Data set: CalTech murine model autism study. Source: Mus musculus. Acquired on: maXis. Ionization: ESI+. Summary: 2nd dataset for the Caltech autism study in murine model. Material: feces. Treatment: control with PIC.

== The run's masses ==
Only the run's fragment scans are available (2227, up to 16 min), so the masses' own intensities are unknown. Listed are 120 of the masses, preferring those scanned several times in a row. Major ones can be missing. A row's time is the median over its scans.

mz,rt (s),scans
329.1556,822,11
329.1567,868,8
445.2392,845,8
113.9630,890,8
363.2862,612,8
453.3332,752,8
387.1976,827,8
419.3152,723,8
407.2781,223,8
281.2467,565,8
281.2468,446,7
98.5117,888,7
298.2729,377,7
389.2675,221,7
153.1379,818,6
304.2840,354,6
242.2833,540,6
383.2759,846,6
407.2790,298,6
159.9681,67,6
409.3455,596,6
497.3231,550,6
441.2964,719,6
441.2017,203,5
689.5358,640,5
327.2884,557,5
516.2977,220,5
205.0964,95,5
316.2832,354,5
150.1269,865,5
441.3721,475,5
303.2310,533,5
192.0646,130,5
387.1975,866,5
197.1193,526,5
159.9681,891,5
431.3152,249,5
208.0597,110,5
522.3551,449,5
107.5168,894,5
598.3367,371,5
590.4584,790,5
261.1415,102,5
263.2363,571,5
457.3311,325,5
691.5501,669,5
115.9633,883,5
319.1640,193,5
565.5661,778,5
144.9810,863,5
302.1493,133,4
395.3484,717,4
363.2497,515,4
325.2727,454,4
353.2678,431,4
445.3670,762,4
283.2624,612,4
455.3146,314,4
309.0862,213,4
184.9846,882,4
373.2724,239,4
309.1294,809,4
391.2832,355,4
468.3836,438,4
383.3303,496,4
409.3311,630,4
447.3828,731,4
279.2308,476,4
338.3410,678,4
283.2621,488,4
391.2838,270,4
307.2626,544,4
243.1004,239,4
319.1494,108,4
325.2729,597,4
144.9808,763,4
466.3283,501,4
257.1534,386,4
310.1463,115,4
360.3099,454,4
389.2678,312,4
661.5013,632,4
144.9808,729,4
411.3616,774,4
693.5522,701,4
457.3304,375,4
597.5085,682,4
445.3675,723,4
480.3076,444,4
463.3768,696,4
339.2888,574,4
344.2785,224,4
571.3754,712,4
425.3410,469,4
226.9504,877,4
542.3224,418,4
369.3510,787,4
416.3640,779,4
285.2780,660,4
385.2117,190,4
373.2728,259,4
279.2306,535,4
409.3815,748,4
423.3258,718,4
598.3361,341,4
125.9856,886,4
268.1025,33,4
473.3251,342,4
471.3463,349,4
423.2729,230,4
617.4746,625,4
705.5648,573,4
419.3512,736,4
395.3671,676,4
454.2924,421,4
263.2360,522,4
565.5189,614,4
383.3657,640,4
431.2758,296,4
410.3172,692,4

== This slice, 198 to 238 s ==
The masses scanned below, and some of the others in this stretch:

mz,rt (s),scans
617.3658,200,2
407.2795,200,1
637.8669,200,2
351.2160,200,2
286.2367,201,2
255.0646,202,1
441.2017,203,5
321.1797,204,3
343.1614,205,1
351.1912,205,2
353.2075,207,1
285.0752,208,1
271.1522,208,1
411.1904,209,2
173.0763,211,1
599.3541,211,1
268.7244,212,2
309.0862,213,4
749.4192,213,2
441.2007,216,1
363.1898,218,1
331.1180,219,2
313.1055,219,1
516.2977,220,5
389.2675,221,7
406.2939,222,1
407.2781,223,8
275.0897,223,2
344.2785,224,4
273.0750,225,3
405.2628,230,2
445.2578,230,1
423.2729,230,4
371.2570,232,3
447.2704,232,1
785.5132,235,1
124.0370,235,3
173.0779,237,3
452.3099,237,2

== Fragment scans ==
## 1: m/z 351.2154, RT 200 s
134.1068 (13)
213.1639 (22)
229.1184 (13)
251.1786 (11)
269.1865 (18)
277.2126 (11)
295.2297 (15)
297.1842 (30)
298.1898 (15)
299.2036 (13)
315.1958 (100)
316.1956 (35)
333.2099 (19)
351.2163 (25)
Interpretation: Ion C20H31O5+, likely [M+H]+ of C20H30O5; structure open.

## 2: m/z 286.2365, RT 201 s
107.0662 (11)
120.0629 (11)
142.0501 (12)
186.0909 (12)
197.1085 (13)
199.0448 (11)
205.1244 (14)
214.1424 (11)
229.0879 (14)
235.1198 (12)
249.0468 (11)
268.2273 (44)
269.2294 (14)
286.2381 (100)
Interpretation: Ion formula probably C16H32NO3+.

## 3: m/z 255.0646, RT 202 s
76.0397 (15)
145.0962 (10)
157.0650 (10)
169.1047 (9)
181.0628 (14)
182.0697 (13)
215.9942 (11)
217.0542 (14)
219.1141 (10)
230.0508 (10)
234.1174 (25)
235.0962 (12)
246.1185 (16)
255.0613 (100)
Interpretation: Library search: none. Formula: undetermined. Mass differences fit C2H2O3 to 181.0628. Low-mass fragments fit 145.0962 C6H13N2O2+, 76.0397 C2H6NO2+.

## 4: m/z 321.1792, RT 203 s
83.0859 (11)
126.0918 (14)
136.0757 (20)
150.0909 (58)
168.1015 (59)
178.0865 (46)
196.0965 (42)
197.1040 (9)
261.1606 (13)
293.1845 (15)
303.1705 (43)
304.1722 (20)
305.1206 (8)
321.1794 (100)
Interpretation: Ion C17H25N2O4+, likely [M+H]+ of C17H24N2O4; structure open. Estimated probability 0.87.
Peak assignments: m/z 83.0859 C6H11+; m/z 136.0757 C8H10NO+; m/z 150.0909 C9H12NO+; m/z 168.1015 C9H14NO2+; m/z 196.0965 C10H14NO3+; m/z 197.1040 C10H15NO3+•; m/z 293.1845 C16H25N2O3+ loss of CO; m/z 303.1705 C17H23N2O3+ loss of H2O; m/z 321.1794 C17H25N2O4+ (precursor)

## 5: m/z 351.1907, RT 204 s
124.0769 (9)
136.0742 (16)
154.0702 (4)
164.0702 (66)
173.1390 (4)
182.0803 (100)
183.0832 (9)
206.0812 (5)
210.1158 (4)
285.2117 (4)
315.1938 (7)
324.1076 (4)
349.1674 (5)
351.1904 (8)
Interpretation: Ion C18H27N2O5+, likely [M+H]+ of C18H26N2O5; structure open. A better scan would help confirm this. Estimated probability 0.78.
Peak assignments: m/z 136.0742 C8H10NO+; m/z 164.0702 C9H10NO2+; m/z 182.0803 C9H12NO3+; m/z 206.0812 C11H12NO3+; m/z 351.1904 C18H27N2O5+ (precursor)

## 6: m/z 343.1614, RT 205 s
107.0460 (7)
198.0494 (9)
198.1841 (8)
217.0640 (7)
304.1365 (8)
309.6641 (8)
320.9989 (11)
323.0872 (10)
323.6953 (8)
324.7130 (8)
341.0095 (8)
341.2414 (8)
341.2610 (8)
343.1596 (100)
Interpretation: Appears at about the same time as scan 4, and together they fit one molecule, C17H24N2O4, as [M+H]+ there and [M+Na]+ here. That would make the ion C17H24N2NaO4+.

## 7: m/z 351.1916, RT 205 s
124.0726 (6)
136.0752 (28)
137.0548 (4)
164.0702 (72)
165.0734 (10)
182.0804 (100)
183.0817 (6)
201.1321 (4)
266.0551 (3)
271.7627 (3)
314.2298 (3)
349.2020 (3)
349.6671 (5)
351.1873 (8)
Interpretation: Ion C18H27N2O5+, likely [M+H]+ of C18H26N2O5; structure open. A better scan would help confirm this. Estimated probability 0.73.
Peak assignments: m/z 136.0752 C8H10NO+; m/z 137.0548 C3H9N2O4+; m/z 164.0702 C9H10NO2+; m/z 182.0804 C9H12NO3+; m/z 351.1873 C18H27N2O5+ (precursor)

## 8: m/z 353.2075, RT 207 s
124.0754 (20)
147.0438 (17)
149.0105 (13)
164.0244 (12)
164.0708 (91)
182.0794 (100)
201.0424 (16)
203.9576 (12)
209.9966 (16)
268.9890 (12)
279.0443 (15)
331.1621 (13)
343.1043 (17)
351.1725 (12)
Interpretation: Ion formula probably C18H29N2O5+. A better scan would help confirm this. Estimated probability 0.78.
Peak assignments: m/z 124.0754 C7H10NO+; m/z 147.0438 C9H7O2+; m/z 164.0708 C9H10NO2+; m/z 182.0794 C9H12NO3+

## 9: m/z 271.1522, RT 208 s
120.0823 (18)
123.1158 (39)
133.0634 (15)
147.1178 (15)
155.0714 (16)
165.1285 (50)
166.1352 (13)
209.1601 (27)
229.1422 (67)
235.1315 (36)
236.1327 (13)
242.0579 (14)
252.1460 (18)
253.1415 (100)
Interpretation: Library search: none. Formula: undetermined. Mass differences fit H2O to 253.1415, 2 H2O to 235.1315, C2H2O to 229.1422. Low-mass fragments fit 123.1158 C9H15+.

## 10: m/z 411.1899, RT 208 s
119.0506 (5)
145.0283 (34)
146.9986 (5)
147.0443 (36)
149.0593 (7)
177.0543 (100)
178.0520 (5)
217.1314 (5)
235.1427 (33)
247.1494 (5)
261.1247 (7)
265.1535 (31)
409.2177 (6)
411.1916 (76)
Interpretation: [M+H]+ of C23H26N2O5; best candidate, uncertain: COc1cc(C=CC(=O)NCCCCNC(=O)C=Cc2ccc(O)cc2)ccc1O. Estimated probability 0.69. Class: Cinnamic acids and derivatives.
Peak assignments: m/z 145.0283 C9H5O2+; m/z 147.0443 C9H7O2+; m/z 149.0593 C9H9O2+; m/z 177.0543 C10H9O3+; m/z 217.1314 C13H17N2O+; m/z 235.1427 C13H19N2O2+; m/z 265.1535 C14H21N2O3+; m/z 411.1916 C23H27N2O5+ (precursor)
Ranked candidates for C23H26N2O5 [M+H]+: COc1cc(C=CC(=O)NCCCCNC(=O)C=Cc2ccc(O)cc2)ccc1O (69%); Coumaroyl feruloylputrescine, COc1cc(C=CC(=O)N(CCCCN)C(=O)C=Cc2ccc(O)cc2)ccc1O (4%); other (27%)

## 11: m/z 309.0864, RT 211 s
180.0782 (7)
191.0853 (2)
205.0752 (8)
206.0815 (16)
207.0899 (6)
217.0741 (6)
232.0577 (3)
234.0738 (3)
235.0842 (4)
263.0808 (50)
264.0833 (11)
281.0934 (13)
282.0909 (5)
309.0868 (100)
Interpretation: Ion C17H13N2O4+, likely [M+H]+ of C17H12N2O4; structure open. A better scan would help confirm this. Estimated probability 0.92.
Peak assignments: m/z 191.0853 C15H11+; m/z 205.0752 C14H9N2+; m/z 207.0899 C14H11N2+; m/z 217.0741 C15H9N2+ loss of C2H4O4; m/z 235.0842 C15H11N2O+ loss of C2H2O3; m/z 263.0808 C16H11N2O2+ loss of CH2O2; m/z 309.0868 C17H13N2O4+ (precursor)
Ranked candidates for C17H12N2O4 [M+H]+: Flazin, O=C(O)c1cc2c([nH]c3ccccc32)c(-c2ccc(CO)o2)n1 (47%); O=C1c2ncccc2-c2[nH]c(=O)c3cc(CO)c(CO)cc3c21 (3%); other (50%)

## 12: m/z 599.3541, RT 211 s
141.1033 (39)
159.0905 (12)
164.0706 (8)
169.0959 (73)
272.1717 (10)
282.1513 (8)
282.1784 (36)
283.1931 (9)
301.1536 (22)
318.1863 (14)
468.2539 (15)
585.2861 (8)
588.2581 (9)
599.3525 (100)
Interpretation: Ion formula probably C31H47N6O6+. Estimated probability 0.62.
Peak assignments: m/z 159.0905 C10H11N2+; m/z 164.0706 C9H10NO2+; m/z 169.0959 C8H13N2O2+; m/z 283.1931 C19H25NO+•; m/z 301.1536 C17H21N2O3+; m/z 599.3525 C31H47N6O6+ (precursor)
Ranked candidates for C31H46N6O6 [M+H]+: CCC(C)C(NC(=O)C(C)NC(=O)C1CCCN1)C(=O)NC(Cc1c[nH]c2ccccc12)C(=O)NC(CC(C)C)C(=O)O (in silico) (11%); CCC(C)C(NC(=O)C(C)NC(=O)C1CCCN1C(=O)C(N)Cc1c[nH]c2ccccc12)C(=O)NC(CC(C)C)C(=O)O (9%); other (80%)

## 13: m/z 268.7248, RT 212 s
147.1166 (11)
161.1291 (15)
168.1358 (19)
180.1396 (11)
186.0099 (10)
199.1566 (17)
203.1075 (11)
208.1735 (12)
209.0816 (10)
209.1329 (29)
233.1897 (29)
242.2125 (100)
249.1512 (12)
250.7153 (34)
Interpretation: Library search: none. Formula: undetermined.

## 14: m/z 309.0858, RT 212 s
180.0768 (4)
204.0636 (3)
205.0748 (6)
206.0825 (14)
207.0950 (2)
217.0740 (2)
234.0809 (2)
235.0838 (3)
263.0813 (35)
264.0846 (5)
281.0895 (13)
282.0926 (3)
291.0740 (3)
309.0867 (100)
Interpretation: [M+H]+ of C17H12N2O4, probably Flazin, O=C(O)c1cc2c([nH]c3ccccc32)c(-c2ccc(CO)o2)n1. Estimated probability 0.80. Class: Harmala alkaloids.
Peak assignments: m/z 204.0636 C11H10NO3+; m/z 205.0748 C14H9N2+; m/z 206.0825 C14H10N2+•; m/z 217.0740 C15H9N2+ loss of C2H4O4; m/z 263.0813 C16H11N2O2+ loss of CH2O2; m/z 281.0895 C16H13N2O3+ loss of CO; m/z 291.0740 C17H11N2O3+ loss of H2O; m/z 309.0867 C17H13N2O4+ (precursor)
Ranked candidates for C17H12N2O4 [M+H]+: Flazin, O=C(O)c1cc2c([nH]c3ccccc32)c(-c2ccc(CO)o2)n1 (80%); other (20%)

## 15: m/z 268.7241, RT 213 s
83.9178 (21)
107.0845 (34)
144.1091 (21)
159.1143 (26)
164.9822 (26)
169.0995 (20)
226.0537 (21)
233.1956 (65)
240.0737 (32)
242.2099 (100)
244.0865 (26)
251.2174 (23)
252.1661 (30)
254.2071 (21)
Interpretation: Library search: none. Formula: undetermined.

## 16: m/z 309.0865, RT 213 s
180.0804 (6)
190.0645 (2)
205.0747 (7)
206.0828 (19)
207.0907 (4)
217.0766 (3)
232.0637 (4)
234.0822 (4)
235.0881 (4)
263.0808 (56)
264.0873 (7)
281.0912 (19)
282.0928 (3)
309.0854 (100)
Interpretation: [M+H]+ of C17H12N2O4, probably Flazin, O=C(O)c1cc2c([nH]c3ccccc32)c(-c2ccc(CO)o2)n1. Estimated probability 0.79. Class: Harmala alkaloids.
Peak assignments: m/z 180.0804 C13H10N+; m/z 190.0645 C14H8N+; m/z 205.0747 C14H9N2+; m/z 206.0828 C14H10N2+•; m/z 207.0907 C14H11N2+; m/z 263.0808 C16H11N2O2+ loss of CH2O2; m/z 264.0873 C16H12N2O2+•; m/z 281.0912 C16H13N2O3+ loss of CO; m/z 309.0854 C17H13N2O4+ (precursor)
Ranked candidates for C17H12N2O4 [M+H]+: Flazin, O=C(O)c1cc2c([nH]c3ccccc32)c(-c2ccc(CO)o2)n1 (79%); other (21%)

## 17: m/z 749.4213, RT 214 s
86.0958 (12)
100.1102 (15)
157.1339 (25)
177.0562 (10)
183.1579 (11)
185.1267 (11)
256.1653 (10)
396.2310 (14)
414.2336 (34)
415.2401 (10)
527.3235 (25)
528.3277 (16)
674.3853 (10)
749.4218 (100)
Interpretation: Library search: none. Formula: undetermined. Mass differences fit C2H5NO2 to 674.3853. Low-mass fragments fit 86.0958 C5H12N+. Often a marker: 86.0958 (leucine or isoleucine immonium); isomers are possible.

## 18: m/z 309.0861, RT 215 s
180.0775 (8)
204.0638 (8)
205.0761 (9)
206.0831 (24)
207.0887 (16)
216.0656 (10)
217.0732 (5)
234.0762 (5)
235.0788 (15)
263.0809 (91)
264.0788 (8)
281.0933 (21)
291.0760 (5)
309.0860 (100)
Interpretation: [M+H]+ of C17H12N2O4, probably Flazin, O=C(O)c1cc2c([nH]c3ccccc32)c(-c2ccc(CO)o2)n1. Estimated probability 0.76. Class: Harmala alkaloids.
Peak assignments: m/z 204.0638 C11H10NO3+; m/z 205.0761 C14H9N2+; m/z 206.0831 C14H10N2+•; m/z 216.0656 C12H10NO3+ loss of C5H3NO; m/z 263.0809 C16H11N2O2+ loss of CH2O2; m/z 291.0760 C17H11N2O3+ loss of H2O; m/z 309.0860 C17H13N2O4+ (precursor)
Ranked candidates for C17H12N2O4 [M+H]+: Flazin, O=C(O)c1cc2c([nH]c3ccccc32)c(-c2ccc(CO)o2)n1 (76%); other (24%)

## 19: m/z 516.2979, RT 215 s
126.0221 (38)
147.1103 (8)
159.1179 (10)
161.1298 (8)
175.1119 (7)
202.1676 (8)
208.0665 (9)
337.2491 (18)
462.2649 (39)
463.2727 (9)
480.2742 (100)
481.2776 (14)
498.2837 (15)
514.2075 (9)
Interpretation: The ion is C26H46NO7S+. A better scan would help confirm this. Estimated probability 0.98.
Peak assignments: m/z 126.0221 C2H8NO3S+; m/z 462.2649 C26H40NO4S+ loss of 3 H2O; m/z 480.2742 C26H42NO5S+ loss of 2 H2O; m/z 498.2837 C26H44NO6S+ loss of H2O
Ranked candidates for C26H45NO7S [M+H]+: taurohyocholic acid, CC(CCC(=O)NCCS(=O)(=O)O)C1CCC2C3C(O)C(O)C4CC(O)CCC4(C)C3CCC12C (13%); CC(CCC(=O)NCCS(=O)(=O)O)C1CCC2C3(O)CCC4CC(O)CCC4(C)C3CC(O)C12C (6%); CC(CCC(=O)NCCS(=O)(=O)O)C1CCC2C3C(O)CC4CC(O)CCC4(C)C3(O)CCC12C (3%); other (78%)

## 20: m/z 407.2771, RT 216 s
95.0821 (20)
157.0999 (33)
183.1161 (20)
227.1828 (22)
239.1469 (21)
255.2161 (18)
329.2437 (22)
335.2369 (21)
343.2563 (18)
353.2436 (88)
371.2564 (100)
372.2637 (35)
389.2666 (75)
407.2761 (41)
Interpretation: The ion is C24H39O5+.

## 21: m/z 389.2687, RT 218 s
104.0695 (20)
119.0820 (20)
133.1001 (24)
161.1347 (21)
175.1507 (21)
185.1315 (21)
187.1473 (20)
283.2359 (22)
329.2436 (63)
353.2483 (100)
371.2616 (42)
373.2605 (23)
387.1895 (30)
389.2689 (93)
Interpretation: Ion formula probably C24H37O4+. Some main peaks are unassigned, so the spectrum may be mixed.

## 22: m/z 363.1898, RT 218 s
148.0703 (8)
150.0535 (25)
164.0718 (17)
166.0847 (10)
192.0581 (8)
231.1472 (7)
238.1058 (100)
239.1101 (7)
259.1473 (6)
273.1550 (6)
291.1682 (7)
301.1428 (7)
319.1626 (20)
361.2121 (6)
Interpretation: Ion formula probably C19H27N2O5+. A better scan would help confirm this. Estimated probability 0.77.
Peak assignments: m/z 150.0535 C8H8NO2+; m/z 166.0847 C9H12NO2+; m/z 231.1472 C14H19N2O+; m/z 238.1058 C12H16NO4+; m/z 291.1682 C16H23N2O3+ loss of C3H4O2; m/z 301.1428 C18H21O4+ loss of CH6N2O; m/z 319.1626 C17H23N2O4+ loss of C2H4O

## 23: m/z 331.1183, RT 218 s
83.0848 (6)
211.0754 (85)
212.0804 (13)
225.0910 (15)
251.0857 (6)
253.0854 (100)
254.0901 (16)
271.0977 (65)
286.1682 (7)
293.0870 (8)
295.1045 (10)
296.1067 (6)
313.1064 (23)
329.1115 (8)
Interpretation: The ion is C18H19O6+. A better scan would help confirm this. Estimated probability 0.95.
Peak assignments: m/z 83.0848 C6H11+; m/z 211.0754 C14H11O2+; m/z 225.0910 C15H13O2+; m/z 253.0854 C16H13O3+ loss of C2H6O3; m/z 313.1064 C18H17O5+ loss of H2O

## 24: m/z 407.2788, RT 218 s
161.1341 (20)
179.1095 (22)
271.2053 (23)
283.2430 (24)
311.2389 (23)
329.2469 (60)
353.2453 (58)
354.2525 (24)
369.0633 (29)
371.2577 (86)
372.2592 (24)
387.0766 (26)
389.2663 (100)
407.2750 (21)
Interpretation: Ion C24H39O5+, likely [M+H]+ of C24H38O5; structure open. Estimated probability 0.71.
Peak assignments: m/z 271.2053 C19H27O+; m/z 329.2469 C22H33O2+ loss of C2H6O3; m/z 353.2453 C24H33O2+ loss of 3 H2O; m/z 354.2525 C24H34O2+•; m/z 371.2577 C24H35O3+ loss of 2 H2O; m/z 389.2663 C24H37O4+ loss of H2O; m/z 407.2750 C24H39O5+ (precursor)
Ranked candidates for C24H38O5 [M+H]+: 3alpha,12beta-Dihydroxy-11-oxo-5beta-cholan-24-oic Acid, CC(CCC(=O)O)C1CCC2C3CCC4CC(O)CCC4(C)C3C(=O)C(O)C12C (5%); 3alpha,9alpha-Dihydroxy-11-oxo-5beta-cholan-24-oic Acid, CC(CCC(=O)O)C1CCC2C3CCC4CC(O)CCC4(C)C3(O)C(=O)CC12C (3%); CC1CC(=O)C(C)(CCC(=O)O)C2CCC3(C)C(C(C)CCC(=O)O)CCC3C12 (3%); other (89%)

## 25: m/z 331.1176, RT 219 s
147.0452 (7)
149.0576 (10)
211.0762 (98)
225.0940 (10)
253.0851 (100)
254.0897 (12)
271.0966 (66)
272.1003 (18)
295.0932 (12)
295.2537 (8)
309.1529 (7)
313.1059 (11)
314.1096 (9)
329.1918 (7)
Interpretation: Ion C18H19O6+, likely [M+H]+ of C18H18O6; structure open. Estimated probability 0.79.
Peak assignments: m/z 253.0851 C16H13O3+ loss of C2H6O3; m/z 271.0966 C16H15O4+ loss of C2H4O2; m/z 313.1059 C18H17O5+ loss of H2O
Ranked candidates for C18H18O6 [M+H]+: Deoxyfrenolicin, CCCC1OC(CC(=O)O)CC2=C1C(=O)c1c(O)cccc1C2=O (20%); O=C(O)CCc1ccc(O)c(-c2cc(CCC(=O)O)ccc2O)c1 (6%); COc1cc(OC(C)=O)c2c(O)c3c(cc2c1)CC(C)(O)CC3=O (3%); other (71%)

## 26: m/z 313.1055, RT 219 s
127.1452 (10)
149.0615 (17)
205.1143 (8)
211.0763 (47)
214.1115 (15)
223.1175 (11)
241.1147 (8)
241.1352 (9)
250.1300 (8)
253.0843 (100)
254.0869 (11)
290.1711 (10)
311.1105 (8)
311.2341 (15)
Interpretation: Ion formula probably C18H17O5+.

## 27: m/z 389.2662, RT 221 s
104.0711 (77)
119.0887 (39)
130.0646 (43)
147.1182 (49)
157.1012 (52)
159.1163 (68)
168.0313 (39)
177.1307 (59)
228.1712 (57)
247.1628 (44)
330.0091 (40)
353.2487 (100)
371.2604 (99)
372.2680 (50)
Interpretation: Elutes with scan 24, and together they fit one molecule, C24H38O5, as [M+H]+ there and [M+H-H2O]+ here. That would make the ion C24H37O4+.

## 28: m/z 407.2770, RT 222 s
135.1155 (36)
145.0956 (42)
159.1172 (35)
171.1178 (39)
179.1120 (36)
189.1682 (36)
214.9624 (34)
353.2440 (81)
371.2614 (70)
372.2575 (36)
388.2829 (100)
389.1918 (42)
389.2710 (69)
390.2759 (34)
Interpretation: Ion formula probably C24H39O5+.

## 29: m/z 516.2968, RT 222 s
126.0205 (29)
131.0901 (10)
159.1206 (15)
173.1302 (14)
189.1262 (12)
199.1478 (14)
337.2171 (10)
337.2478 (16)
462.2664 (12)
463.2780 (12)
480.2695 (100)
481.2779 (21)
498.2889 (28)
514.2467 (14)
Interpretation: The ion is C26H46NO7S+.

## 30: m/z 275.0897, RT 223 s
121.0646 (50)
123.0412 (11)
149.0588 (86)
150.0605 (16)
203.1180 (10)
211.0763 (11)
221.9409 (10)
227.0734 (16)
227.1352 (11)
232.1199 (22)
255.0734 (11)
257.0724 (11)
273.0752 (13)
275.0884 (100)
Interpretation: The ion is C15H15O5+. A better scan would help confirm this.

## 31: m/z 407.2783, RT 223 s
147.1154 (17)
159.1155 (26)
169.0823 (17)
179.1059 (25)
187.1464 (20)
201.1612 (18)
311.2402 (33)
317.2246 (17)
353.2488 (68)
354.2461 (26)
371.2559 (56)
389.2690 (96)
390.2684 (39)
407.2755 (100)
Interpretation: Ion C24H39O5+, likely [M+H]+ of C24H38O5; structure open.

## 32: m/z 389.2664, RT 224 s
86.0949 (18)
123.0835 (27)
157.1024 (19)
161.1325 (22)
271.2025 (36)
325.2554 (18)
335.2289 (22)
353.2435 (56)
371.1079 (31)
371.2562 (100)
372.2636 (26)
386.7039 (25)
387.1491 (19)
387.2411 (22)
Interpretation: Comes out with scan 24, and the two masses fit one molecule, C24H38O5, as [M+H]+ there and [M+H-H2O]+ here. Without that clue: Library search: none. Formula: undetermined. Mass differences fit H2O to 371.2562, 2 H2O to 353.2435. Low-mass fragments fit 161.1325 C12H17+.

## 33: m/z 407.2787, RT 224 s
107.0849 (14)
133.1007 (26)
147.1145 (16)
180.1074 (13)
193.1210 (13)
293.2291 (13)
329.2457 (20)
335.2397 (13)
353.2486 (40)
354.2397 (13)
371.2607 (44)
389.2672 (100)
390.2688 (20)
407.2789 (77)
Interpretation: Ion C24H39O5+, likely [M+H]+ of C24H38O5; structure open.

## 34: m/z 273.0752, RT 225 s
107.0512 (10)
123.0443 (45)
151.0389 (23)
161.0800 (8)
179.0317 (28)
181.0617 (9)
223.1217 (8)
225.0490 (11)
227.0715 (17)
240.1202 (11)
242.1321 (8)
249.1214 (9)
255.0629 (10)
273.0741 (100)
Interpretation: The ion is C15H13O5+.

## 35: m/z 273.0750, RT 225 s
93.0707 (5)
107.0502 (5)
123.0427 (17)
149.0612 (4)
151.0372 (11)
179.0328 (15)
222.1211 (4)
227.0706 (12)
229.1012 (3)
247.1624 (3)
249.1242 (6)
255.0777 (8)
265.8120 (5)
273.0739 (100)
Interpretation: The ion is C15H13O5+.

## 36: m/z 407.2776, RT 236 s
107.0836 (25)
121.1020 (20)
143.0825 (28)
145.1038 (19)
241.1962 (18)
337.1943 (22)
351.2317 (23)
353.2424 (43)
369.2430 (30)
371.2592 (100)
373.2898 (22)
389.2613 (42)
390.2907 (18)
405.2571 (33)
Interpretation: Ion formula probably C24H39O5+. Some main peaks are unassigned, so the spectrum may be mixed.

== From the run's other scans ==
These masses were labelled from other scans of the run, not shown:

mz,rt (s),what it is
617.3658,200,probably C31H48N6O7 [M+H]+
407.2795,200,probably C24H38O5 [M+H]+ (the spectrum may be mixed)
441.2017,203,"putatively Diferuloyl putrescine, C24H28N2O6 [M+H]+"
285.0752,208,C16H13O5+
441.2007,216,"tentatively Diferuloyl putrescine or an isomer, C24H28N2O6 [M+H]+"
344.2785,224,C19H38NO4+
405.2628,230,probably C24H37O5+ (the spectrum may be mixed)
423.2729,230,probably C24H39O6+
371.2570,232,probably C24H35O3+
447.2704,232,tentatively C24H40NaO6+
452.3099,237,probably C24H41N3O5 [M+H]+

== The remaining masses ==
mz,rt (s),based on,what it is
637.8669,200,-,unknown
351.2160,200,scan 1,probably C20H30O5 [M+H]+
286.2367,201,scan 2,tentatively C16H32NO3+
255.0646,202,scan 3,unknown
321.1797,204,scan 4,probably C17H24N2O4 [M+H]+
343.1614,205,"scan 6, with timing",probably [M+Na]+ of the molecule that gives 321.1797 (C17H24N2O4)
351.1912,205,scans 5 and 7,probably C18H26N2O5 [M+H]+
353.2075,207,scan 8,tentatively C18H29N2O5+
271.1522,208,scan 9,unknown
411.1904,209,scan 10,"tentatively COc1cc(C=CC(=O)NCCCCNC(=O)C=Cc2ccc(O)cc2)ccc1O, C23H26N2O5 [M+H]+"
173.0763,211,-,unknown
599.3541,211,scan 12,tentatively C31H47N6O6+
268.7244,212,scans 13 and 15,unknown
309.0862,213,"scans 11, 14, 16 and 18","likely Flazin, C17H12N2O4 [M+H]+"
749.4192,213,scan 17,unknown
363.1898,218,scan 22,tentatively C19H27N2O5+
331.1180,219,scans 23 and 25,probably C18H18O6 [M+H]+
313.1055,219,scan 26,tentatively C18H17O5+
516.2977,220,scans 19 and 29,probably C26H46NO7S+
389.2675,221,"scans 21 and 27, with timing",probably [M+H-H2O]+ of the molecule that gives 407.2781 (C24H38O5)
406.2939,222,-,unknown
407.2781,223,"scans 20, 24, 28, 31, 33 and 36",probably C24H38O5 [M+H]+
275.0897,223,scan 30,probably C15H15O5+
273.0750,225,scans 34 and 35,probably C15H13O5+
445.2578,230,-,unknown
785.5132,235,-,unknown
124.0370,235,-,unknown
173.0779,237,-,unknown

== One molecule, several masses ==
- At 204 s, 2 masses probably come from one molecule, C17H24N2O4: 321.1797 [M+H]+ and 343.1614 [M+Na]+.
- At 223 s, 2 masses probably come from one molecule, C24H38O5: 407.2781 [M+H]+ and 389.2675 [M+H-H2O]+.